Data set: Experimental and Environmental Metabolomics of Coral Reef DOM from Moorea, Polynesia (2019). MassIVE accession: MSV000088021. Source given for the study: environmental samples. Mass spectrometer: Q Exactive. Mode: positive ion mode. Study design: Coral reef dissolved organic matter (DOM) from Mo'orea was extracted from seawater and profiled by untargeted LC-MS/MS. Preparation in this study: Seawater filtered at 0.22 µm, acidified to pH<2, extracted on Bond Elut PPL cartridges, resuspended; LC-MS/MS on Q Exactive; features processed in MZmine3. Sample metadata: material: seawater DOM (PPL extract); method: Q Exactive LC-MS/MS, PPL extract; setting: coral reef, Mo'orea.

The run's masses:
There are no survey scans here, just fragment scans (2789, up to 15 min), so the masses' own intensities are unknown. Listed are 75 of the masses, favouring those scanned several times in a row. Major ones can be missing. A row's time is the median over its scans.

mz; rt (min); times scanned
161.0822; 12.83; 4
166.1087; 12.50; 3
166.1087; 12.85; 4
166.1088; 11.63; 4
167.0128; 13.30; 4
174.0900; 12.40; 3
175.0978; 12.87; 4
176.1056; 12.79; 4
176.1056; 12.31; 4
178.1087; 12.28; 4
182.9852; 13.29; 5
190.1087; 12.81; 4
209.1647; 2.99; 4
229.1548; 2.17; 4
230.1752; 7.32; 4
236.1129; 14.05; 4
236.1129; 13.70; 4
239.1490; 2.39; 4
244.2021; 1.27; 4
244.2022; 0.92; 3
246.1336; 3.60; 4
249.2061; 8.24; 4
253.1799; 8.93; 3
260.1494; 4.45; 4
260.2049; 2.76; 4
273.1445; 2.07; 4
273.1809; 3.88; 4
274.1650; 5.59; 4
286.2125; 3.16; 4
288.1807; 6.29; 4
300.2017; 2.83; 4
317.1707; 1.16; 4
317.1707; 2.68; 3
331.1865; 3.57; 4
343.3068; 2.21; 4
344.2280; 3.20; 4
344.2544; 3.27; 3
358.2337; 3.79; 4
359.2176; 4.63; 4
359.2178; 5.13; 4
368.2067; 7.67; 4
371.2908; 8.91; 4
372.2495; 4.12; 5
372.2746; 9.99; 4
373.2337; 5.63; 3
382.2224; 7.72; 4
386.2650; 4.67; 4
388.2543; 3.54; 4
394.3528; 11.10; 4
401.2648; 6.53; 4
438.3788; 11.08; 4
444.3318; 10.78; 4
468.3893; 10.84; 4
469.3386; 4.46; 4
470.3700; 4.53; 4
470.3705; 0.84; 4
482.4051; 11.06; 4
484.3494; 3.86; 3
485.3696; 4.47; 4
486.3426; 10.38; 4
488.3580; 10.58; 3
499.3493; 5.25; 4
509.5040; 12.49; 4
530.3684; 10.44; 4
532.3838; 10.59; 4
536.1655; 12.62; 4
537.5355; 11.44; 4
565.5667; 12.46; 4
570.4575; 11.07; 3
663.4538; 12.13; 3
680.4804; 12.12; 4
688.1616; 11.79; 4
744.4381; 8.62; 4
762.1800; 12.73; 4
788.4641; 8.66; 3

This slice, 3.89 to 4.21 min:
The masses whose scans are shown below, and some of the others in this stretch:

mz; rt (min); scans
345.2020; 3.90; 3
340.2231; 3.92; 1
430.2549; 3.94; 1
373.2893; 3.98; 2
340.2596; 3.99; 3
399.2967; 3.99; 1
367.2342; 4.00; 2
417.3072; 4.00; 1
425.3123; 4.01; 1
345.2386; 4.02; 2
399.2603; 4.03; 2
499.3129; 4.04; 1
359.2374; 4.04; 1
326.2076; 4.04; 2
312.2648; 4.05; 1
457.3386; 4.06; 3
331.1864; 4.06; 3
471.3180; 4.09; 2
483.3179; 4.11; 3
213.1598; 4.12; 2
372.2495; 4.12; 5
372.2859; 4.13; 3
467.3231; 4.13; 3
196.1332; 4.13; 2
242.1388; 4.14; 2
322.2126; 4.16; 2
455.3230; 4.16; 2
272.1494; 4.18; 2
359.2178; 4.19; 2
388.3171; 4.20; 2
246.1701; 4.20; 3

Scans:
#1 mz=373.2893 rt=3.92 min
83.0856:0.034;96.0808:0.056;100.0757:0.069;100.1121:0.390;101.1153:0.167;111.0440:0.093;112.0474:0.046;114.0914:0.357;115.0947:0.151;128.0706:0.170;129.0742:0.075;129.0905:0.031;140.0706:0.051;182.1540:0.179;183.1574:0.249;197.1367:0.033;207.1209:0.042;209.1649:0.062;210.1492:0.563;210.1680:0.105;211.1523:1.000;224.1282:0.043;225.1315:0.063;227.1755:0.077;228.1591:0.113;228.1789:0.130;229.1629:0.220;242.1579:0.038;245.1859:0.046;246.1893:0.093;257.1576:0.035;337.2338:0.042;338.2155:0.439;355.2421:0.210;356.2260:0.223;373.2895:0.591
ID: Best ion formula, uncertain: C19H38N3O4+. The selected precursor is its M+1 isotope peak.

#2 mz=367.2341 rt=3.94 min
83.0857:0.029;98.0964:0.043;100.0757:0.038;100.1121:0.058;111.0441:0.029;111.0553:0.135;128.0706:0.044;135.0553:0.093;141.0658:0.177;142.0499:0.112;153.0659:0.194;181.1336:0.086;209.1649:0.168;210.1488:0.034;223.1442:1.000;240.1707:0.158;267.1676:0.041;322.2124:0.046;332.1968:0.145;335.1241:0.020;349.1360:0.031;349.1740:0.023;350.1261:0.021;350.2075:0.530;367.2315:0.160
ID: Likely formula C18H30N4O4 ([M+H]+, ion C18H31N4O4+). Estimated probability 0.72.
Peaks:
- m/z 98.0964 C6H12N+
- m/z 100.1121 C6H14N+
- m/z 111.0553 C5H7N2O+
- m/z 128.0706 C6H10NO2+
- m/z 135.0553 C7H7N2O+
- m/z 141.0658 C6H9N2O2+
- m/z 142.0499 C6H8NO3+
- m/z 153.0659 C7H9N2O2+
- m/z 181.1336 C10H17N2O+
- m/z 209.1649 C12H21N2O+
- m/z 223.1442 C12H19N2O2+
- m/z 240.1707 C12H22N3O2+
- m/z 322.2124 C17H28N3O3+ loss of CH3NO
- m/z 332.1968 C18H26N3O3+ loss of H2O + NH3
- m/z 350.2075 C18H28N3O4+ loss of NH3
- m/z 367.2315 C18H31N4O4+ precursor

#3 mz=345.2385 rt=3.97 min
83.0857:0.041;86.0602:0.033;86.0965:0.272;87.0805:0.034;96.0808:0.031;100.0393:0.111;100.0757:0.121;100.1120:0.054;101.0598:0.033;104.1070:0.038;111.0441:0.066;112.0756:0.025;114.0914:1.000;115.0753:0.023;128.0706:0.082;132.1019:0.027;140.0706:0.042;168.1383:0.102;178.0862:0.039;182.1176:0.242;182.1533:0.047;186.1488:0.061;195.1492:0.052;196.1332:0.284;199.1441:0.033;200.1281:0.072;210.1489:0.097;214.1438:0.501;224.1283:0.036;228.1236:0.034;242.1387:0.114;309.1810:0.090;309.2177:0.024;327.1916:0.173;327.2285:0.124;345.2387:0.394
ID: Likely formula C17H32N2O5 ([M+H]+, ion C17H33N2O5+). Estimated probability 0.95. Class: Fatty Acyls.
Peaks:
- m/z 83.0857 C6H11+
- m/z 86.0965 C5H12N+
- m/z 100.0393 C4H6NO2+
- m/z 100.0757 C5H10NO+
- m/z 100.1120 C6H14N+
- m/z 111.0441 C6H7O2+
- m/z 114.0914 C6H12NO+
- m/z 128.0706 C6H10NO2+
- m/z 140.0706 C7H10NO2+
- m/z 168.1383 C10H18NO+
- m/z 182.1176 C10H16NO2+
- m/z 182.1533 C11H20NO+
- m/z 186.1488 C10H20NO2+
- m/z 195.1492 C11H19N2O+
- m/z 196.1332 C11H18NO2+
- m/z 200.1281 C10H18NO3+
- m/z 210.1489 C12H20NO2+
- m/z 214.1438 C11H20NO3+
- m/z 242.1387 C12H20NO4+
- m/z 327.2285 C17H31N2O4+ loss of H2O
- m/z 345.2387 C17H33N2O5+ precursor

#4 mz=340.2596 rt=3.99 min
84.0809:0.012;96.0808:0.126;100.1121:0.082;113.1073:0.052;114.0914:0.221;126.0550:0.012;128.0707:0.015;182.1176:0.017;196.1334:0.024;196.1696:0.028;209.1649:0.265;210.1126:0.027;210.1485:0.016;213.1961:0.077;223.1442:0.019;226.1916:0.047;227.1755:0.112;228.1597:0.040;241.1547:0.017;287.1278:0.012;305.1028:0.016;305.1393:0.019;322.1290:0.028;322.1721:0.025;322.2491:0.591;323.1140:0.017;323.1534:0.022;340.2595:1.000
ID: Tentatively O=C1CCCCCNC(=O)CCCCCNC(=O)CCCCCN1 (C18H33N3O3, [M+H]+). Estimated probability 0.67. Class: Lactams.
Chance of each structure:
- 67% O=C1CCCCCNC(=O)CCCCCNC(=O)CCCCCN1 as [M+H]+
- 3% 6-[6-(6-aminohexanoylamino)hexanoylamino]hexanoic acid, NCCCCCC(=O)NCCCCCC(=O)NCCCCCC(=O)O as [M+H-H2O]+
- 30% not listed
Peaks:
- m/z 96.0808 C6H10N+
- m/z 100.1121 C6H14N+
- m/z 113.1073 C6H13N2+
- m/z 114.0914 C6H12NO+
- m/z 196.1334 C11H18NO2+
- m/z 196.1696 C12H22NO+
- m/z 209.1649 C12H21N2O+
- m/z 210.1126 C11H16NO3+
- m/z 213.1961 C12H25N2O+
- m/z 226.1916 C12H24N3O+
- m/z 227.1755 C12H23N2O2+
- m/z 228.1597 C12H22NO3+
- m/z 322.2491 C18H32N3O2+ loss of H2O
- m/z 340.2595 C18H34N3O3+ precursor

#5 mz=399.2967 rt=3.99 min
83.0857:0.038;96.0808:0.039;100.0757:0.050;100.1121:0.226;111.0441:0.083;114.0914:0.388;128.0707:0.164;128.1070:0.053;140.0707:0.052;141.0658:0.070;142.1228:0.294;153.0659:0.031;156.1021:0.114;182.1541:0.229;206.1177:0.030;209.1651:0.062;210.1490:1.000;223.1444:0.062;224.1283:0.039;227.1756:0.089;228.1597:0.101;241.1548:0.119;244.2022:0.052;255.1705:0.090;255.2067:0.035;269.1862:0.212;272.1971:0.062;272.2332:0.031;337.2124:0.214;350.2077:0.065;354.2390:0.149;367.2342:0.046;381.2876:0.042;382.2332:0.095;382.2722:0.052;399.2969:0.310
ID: Likely formula C20H38N4O4 ([M+H]+, ion C20H39N4O4+). Estimated probability 0.92.
Peaks:
- m/z 100.0757 C5H10NO+
- m/z 100.1121 C6H14N+
- m/z 111.0441 C6H7O2+
- m/z 114.0914 C6H12NO+
- m/z 128.0707 C6H10NO2+
- m/z 128.1070 C7H14NO+
- m/z 140.0707 C7H10NO2+
- m/z 141.0658 C6H9N2O2+
- m/z 142.1228 C8H16NO+
- m/z 156.1021 C8H14NO2+
- m/z 182.1541 C11H20NO+
- m/z 209.1651 C12H21N2O+
- m/z 210.1490 C12H20NO2+
- m/z 223.1444 C12H19N2O2+
- m/z 227.1756 C12H23N2O2+
- m/z 228.1597 C12H22NO3+
- m/z 241.1548 C12H21N2O3+
- m/z 244.2022 C12H26N3O2+
- m/z 255.1705 C13H23N2O3+
- m/z 269.1862 C14H25N2O3+
- m/z 272.1971 C13H26N3O3+
- m/z 354.2390 C18H32N3O4+ loss of C2H7N
- m/z 399.2969 C20H39N4O4+ precursor

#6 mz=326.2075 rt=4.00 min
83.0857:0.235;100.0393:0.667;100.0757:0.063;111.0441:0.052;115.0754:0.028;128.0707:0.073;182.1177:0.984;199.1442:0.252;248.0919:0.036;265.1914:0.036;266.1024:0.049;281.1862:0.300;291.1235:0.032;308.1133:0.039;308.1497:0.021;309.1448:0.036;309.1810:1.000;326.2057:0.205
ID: The ion is C16H28N3O4+. Estimated probability 0.98. Class: Carboxylic acids and derivatives.
Peaks:
- m/z 83.0857 C6H11+
- m/z 100.0393 C4H6NO2+
- m/z 100.0757 C5H10NO+
- m/z 111.0441 C6H7O2+
- m/z 128.0707 C6H10NO2+
- m/z 182.1177 C10H16NO2+
- m/z 199.1442 C10H19N2O2+
- m/z 281.1862 C15H25N2O3+ loss of CH3NO
- m/z 309.1810 C16H25N2O4+ loss of NH3
- m/z 326.2057 C16H28N3O4+ precursor

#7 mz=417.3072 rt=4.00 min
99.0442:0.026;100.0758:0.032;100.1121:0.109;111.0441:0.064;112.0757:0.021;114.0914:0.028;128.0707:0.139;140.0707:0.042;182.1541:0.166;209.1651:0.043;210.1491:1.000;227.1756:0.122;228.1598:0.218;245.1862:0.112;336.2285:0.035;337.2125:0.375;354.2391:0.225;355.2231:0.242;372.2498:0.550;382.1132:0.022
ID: The ion is C20H41N4O5+. Another ion of the same compound would help confirm this. Estimated probability 0.93.
Peaks:
- m/z 100.1121 C6H14N+
- m/z 111.0441 C6H7O2+
- m/z 128.0707 C6H10NO2+
- m/z 140.0707 C7H10NO2+
- m/z 182.1541 C11H20NO+
- m/z 209.1651 C12H21N2O+
- m/z 210.1491 C12H20NO2+
- m/z 227.1756 C12H23N2O2+
- m/z 228.1598 C12H22NO3+
- m/z 245.1862 C12H25N2O3+
- m/z 354.2391 C18H32N3O4+
- m/z 372.2498 C18H34N3O5+ loss of C2H7N

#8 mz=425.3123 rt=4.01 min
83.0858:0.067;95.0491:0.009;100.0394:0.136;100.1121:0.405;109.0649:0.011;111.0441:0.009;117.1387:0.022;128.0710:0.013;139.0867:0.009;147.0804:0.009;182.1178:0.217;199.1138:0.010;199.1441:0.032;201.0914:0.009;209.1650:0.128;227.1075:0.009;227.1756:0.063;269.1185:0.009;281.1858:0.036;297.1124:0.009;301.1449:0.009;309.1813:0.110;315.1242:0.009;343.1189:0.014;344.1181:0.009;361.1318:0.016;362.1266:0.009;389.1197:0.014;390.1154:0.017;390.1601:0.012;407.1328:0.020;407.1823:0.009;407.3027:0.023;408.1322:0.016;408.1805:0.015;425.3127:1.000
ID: Likely formula C22H40N4O4 ([M+H]+, ion C22H41N4O4+). Estimated probability 0.73.
Peaks:
- m/z 83.0858 C6H11+
- m/z 100.0394 C4H6NO2+
- m/z 100.1121 C6H14N+
- m/z 117.1387 C6H17N2+
- m/z 182.1178 C10H16NO2+
- m/z 199.1441 C10H19N2O2+
- m/z 209.1650 C12H21N2O+
- m/z 227.1756 C12H23N2O2+
- m/z 281.1858 C15H25N2O3+
- m/z 309.1813 C16H25N2O4+
- m/z 407.3027 C22H39N4O3+ loss of H2O
- m/z 425.3127 C22H41N4O4+ precursor

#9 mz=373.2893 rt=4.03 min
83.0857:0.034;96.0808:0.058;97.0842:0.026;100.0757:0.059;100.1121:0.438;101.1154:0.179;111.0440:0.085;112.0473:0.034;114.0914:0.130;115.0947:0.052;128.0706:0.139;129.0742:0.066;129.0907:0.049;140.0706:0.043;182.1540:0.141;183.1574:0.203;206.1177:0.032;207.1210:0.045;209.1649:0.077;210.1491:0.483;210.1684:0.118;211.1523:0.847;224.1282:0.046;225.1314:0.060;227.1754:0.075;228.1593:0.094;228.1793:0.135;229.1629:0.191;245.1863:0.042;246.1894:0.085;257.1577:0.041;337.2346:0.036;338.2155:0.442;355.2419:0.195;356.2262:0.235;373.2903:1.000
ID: Best ion formula, uncertain: C19H38N3O4+. The selected precursor is its M+1 isotope peak.

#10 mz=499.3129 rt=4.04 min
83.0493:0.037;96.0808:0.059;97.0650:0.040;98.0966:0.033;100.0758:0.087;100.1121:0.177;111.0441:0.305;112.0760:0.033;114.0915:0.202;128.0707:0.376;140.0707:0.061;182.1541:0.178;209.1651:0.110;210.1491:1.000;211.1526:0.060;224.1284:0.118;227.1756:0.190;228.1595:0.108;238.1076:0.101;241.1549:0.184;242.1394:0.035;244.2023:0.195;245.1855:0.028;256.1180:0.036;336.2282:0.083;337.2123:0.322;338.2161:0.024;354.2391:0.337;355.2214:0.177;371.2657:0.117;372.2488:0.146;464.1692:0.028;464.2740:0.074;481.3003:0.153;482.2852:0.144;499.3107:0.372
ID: Likely formula C24H42N4O7 ([M+H]+, ion C24H43N4O7+). Estimated probability 0.94.
Peaks:
- m/z 96.0808 C6H10N+
- m/z 100.0758 C5H10NO+
- m/z 100.1121 C6H14N+
- m/z 111.0441 C6H7O2+
- m/z 114.0915 C6H12NO+
- m/z 128.0707 C6H10NO2+
- m/z 140.0707 C7H10NO2+
- m/z 182.1541 C11H20NO+
- m/z 209.1651 C12H21N2O+
- m/z 210.1491 C12H20NO2+
- m/z 224.1284 C12H18NO3+
- m/z 227.1756 C12H23N2O2+
- m/z 228.1595 C12H22NO3+
- m/z 238.1076 C12H16NO4+
- m/z 241.1549 C12H21N2O3+
- m/z 244.2023 C12H26N3O2+
- m/z 336.2282 C18H30N3O3+
- m/z 337.2123 C18H29N2O4+
- m/z 354.2391 C18H32N3O4+
- m/z 371.2657 C18H35N4O4+
- m/z 372.2488 C18H34N3O5+
- m/z 482.2852 C24H40N3O7+ loss of NH3
- m/z 499.3107 C24H43N4O7+ precursor

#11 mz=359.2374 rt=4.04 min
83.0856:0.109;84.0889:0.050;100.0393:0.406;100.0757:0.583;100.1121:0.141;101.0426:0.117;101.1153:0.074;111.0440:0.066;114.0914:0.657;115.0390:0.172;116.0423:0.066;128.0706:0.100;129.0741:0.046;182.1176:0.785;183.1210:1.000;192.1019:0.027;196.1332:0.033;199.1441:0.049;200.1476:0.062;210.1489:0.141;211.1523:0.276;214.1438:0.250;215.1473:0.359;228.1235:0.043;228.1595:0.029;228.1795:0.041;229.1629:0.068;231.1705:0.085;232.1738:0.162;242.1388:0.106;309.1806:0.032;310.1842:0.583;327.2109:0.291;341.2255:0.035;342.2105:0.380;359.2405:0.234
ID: Best ion formula, uncertain: C17H32N3O5+. The selected precursor is its M+1 isotope peak. Estimated probability 0.73.

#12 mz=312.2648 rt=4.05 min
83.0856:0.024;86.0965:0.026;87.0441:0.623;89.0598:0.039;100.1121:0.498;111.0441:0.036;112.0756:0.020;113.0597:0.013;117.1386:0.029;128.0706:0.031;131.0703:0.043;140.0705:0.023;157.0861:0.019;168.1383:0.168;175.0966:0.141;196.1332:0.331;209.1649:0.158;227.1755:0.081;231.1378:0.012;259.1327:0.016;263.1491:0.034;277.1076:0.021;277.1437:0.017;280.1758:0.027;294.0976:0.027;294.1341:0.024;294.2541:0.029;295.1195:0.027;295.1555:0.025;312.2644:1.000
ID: Best ion formula, uncertain: C17H34N3O2+. Estimated probability 0.72.
Peaks:
- m/z 86.0965 C5H12N+
- m/z 87.0441 C4H7O2+
- m/z 100.1121 C6H14N+
- m/z 111.0441 C6H7O2+
- m/z 117.1386 C6H17N2+
- m/z 128.0706 C6H10NO2+
- m/z 168.1383 C10H18NO+
- m/z 196.1332 C11H18NO2+
- m/z 209.1649 C12H21N2O+
- m/z 227.1755 C12H23N2O2+ loss of C5H11N
- m/z 294.2541 C17H32N3O+ loss of H2O
- m/z 312.2644 C17H34N3O2+ precursor

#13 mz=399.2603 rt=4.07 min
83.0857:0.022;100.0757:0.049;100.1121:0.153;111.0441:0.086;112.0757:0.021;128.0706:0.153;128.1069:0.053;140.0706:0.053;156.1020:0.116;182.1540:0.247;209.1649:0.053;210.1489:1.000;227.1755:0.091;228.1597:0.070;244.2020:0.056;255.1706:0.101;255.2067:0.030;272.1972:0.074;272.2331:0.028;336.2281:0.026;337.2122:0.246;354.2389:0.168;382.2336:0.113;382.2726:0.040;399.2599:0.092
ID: Likely formula C19H34N4O5 ([M+H]+, ion C19H35N4O5+). Estimated probability 0.88. Class: Carboxylic acids and derivatives.
Peaks:
- m/z 100.0757 C5H10NO+
- m/z 100.1121 C6H14N+
- m/z 111.0441 C6H7O2+
- m/z 128.0706 C6H10NO2+
- m/z 128.1069 C7H14NO+
- m/z 140.0706 C7H10NO2+
- m/z 156.1020 C8H14NO2+
- m/z 182.1540 C11H20NO+
- m/z 209.1649 C12H21N2O+
- m/z 210.1489 C12H20NO2+
- m/z 227.1755 C12H23N2O2+
- m/z 228.1597 C12H22NO3+
- m/z 244.2020 C12H26N3O2+
- m/z 255.1706 C13H23N2O3+
- m/z 272.1972 C13H26N3O3+
- m/z 337.2122 C18H29N2O4+ loss of CH6N2O
- m/z 354.2389 C18H32N3O4+ loss of CH3NO
- m/z 382.2336 C19H32N3O5+ loss of NH3
- m/z 399.2599 C19H35N4O5+ precursor

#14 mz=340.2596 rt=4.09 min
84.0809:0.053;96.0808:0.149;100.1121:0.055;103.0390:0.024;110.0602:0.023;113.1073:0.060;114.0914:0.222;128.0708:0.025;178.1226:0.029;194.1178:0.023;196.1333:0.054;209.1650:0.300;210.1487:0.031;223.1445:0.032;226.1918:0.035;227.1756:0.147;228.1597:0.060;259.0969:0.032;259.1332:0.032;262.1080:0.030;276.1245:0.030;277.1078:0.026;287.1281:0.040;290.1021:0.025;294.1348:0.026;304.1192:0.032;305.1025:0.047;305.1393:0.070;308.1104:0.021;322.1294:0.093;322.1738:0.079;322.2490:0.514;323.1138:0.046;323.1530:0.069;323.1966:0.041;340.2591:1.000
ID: Tentatively O=C1CCCCCNC(=O)CCCCCNC(=O)CCCCCN1 (C18H33N3O3, [M+H]+). Estimated probability 0.66. Class: Lactams.
Chance of each structure:
- 66% O=C1CCCCCNC(=O)CCCCCNC(=O)CCCCCN1 as [M+H]+
- 3% 6-[6-(6-aminohexanoylamino)hexanoylamino]hexanoic acid, NCCCCCC(=O)NCCCCCC(=O)NCCCCCC(=O)O as [M+H-H2O]+
- 31% not listed
Peaks:
- m/z 84.0809 C5H10N+
- m/z 96.0808 C6H10N+
- m/z 100.1121 C6H14N+
- m/z 103.0390 C4H7O3+
- m/z 110.0602 C6H8NO+
- m/z 113.1073 C6H13N2+
- m/z 114.0914 C6H12NO+
- m/z 128.0708 C6H10NO2+
- m/z 178.1226 C11H16NO+
- m/z 194.1178 C11H16NO2+
- m/z 196.1333 C11H18NO2+
- m/z 209.1650 C12H21N2O+
- m/z 210.1487 C12H20NO2+
- m/z 223.1445 C12H19N2O2+
- m/z 226.1918 C12H24N3O+
- m/z 227.1756 C12H23N2O2+
- m/z 228.1597 C12H22NO3+
- m/z 322.2490 C18H32N3O2+ loss of H2O
- m/z 340.2591 C18H34N3O3+ precursor

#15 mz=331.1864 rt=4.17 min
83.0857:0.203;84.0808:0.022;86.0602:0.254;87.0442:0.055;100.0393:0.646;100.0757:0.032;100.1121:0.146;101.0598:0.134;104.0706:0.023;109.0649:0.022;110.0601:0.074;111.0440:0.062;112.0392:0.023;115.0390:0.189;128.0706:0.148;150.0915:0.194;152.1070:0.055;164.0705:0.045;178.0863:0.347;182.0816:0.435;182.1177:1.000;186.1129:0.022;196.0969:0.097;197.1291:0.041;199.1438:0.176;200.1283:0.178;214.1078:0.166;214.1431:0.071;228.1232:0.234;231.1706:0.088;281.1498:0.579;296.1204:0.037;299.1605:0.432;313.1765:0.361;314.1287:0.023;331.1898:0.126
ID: Likely formula C15H26N2O6 ([M+H]+, ion C15H27N2O6+). Estimated probability 0.98.
Peaks:
- m/z 83.0857 C6H11+
- m/z 86.0602 C4H8NO+
- m/z 87.0442 C4H7O2+
- m/z 100.0393 C4H6NO2+
- m/z 100.1121 C6H14N+
- m/z 101.0598 C5H9O2+
- m/z 110.0601 C6H8NO+
- m/z 111.0440 C6H7O2+
- m/z 115.0390 C5H7O3+
- m/z 128.0706 C6H10NO2+
- m/z 150.0915 C9H12NO+
- m/z 152.1070 C9H14NO+
- m/z 164.0705 C9H10NO2+
- m/z 178.0863 C10H12NO2+
- m/z 182.0816 C9H12NO3+
- m/z 182.1177 C10H16NO2+
- m/z 196.0969 C10H14NO3+
- m/z 197.1291 C10H17N2O2+
- m/z 199.1438 C10H19N2O2+
- m/z 200.1283 C10H18NO3+
- m/z 214.1078 C10H16NO4+
- m/z 214.1431 C11H20NO3+
- m/z 228.1232 C11H18NO4+
- m/z 231.1706 C11H23N2O3+
- m/z 281.1498 C14H21N2O4+
- m/z 299.1605 C14H23N2O5+ loss of CH4O
- m/z 313.1765 C15H25N2O5+ loss of H2O
- m/z 331.1898 C15H27N2O6+ precursor

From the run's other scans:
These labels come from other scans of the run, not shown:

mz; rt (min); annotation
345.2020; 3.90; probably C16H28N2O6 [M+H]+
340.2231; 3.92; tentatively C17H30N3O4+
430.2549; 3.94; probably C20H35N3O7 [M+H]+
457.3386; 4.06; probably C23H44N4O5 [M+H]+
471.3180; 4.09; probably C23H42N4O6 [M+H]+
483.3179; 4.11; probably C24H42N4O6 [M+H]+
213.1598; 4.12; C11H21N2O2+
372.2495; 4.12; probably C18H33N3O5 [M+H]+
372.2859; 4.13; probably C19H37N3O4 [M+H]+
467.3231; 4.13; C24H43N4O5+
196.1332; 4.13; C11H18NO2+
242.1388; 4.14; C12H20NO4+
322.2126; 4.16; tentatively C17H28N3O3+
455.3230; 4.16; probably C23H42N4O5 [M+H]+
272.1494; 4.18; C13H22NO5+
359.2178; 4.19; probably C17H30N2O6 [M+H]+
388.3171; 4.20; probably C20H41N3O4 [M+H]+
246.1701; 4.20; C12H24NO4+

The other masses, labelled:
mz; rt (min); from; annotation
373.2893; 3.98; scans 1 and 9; perhaps an isotope peak of C19H38N3O4+
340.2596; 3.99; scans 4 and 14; tentatively O=C1CCCCCNC(=O)CCCCCNC(=O)CCCCCN1, C18H33N3O3 [M+H]+, usually a lab contaminant
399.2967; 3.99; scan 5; probably C20H38N4O4 [M+H]+
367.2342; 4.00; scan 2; probably C18H30N4O4 [M+H]+
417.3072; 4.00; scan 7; probably C20H41N4O5+
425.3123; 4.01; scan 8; probably C22H40N4O4 [M+H]+
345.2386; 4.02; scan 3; probably C17H32N2O5 [M+H]+
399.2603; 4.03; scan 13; probably C19H34N4O5 [M+H]+
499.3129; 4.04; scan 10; probably C24H42N4O7 [M+H]+
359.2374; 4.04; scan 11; perhaps an isotope peak of C17H32N3O5+
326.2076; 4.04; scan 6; C16H28N3O4+
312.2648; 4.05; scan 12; tentatively C17H34N3O2+
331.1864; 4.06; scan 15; probably C15H26N2O6 [M+H]+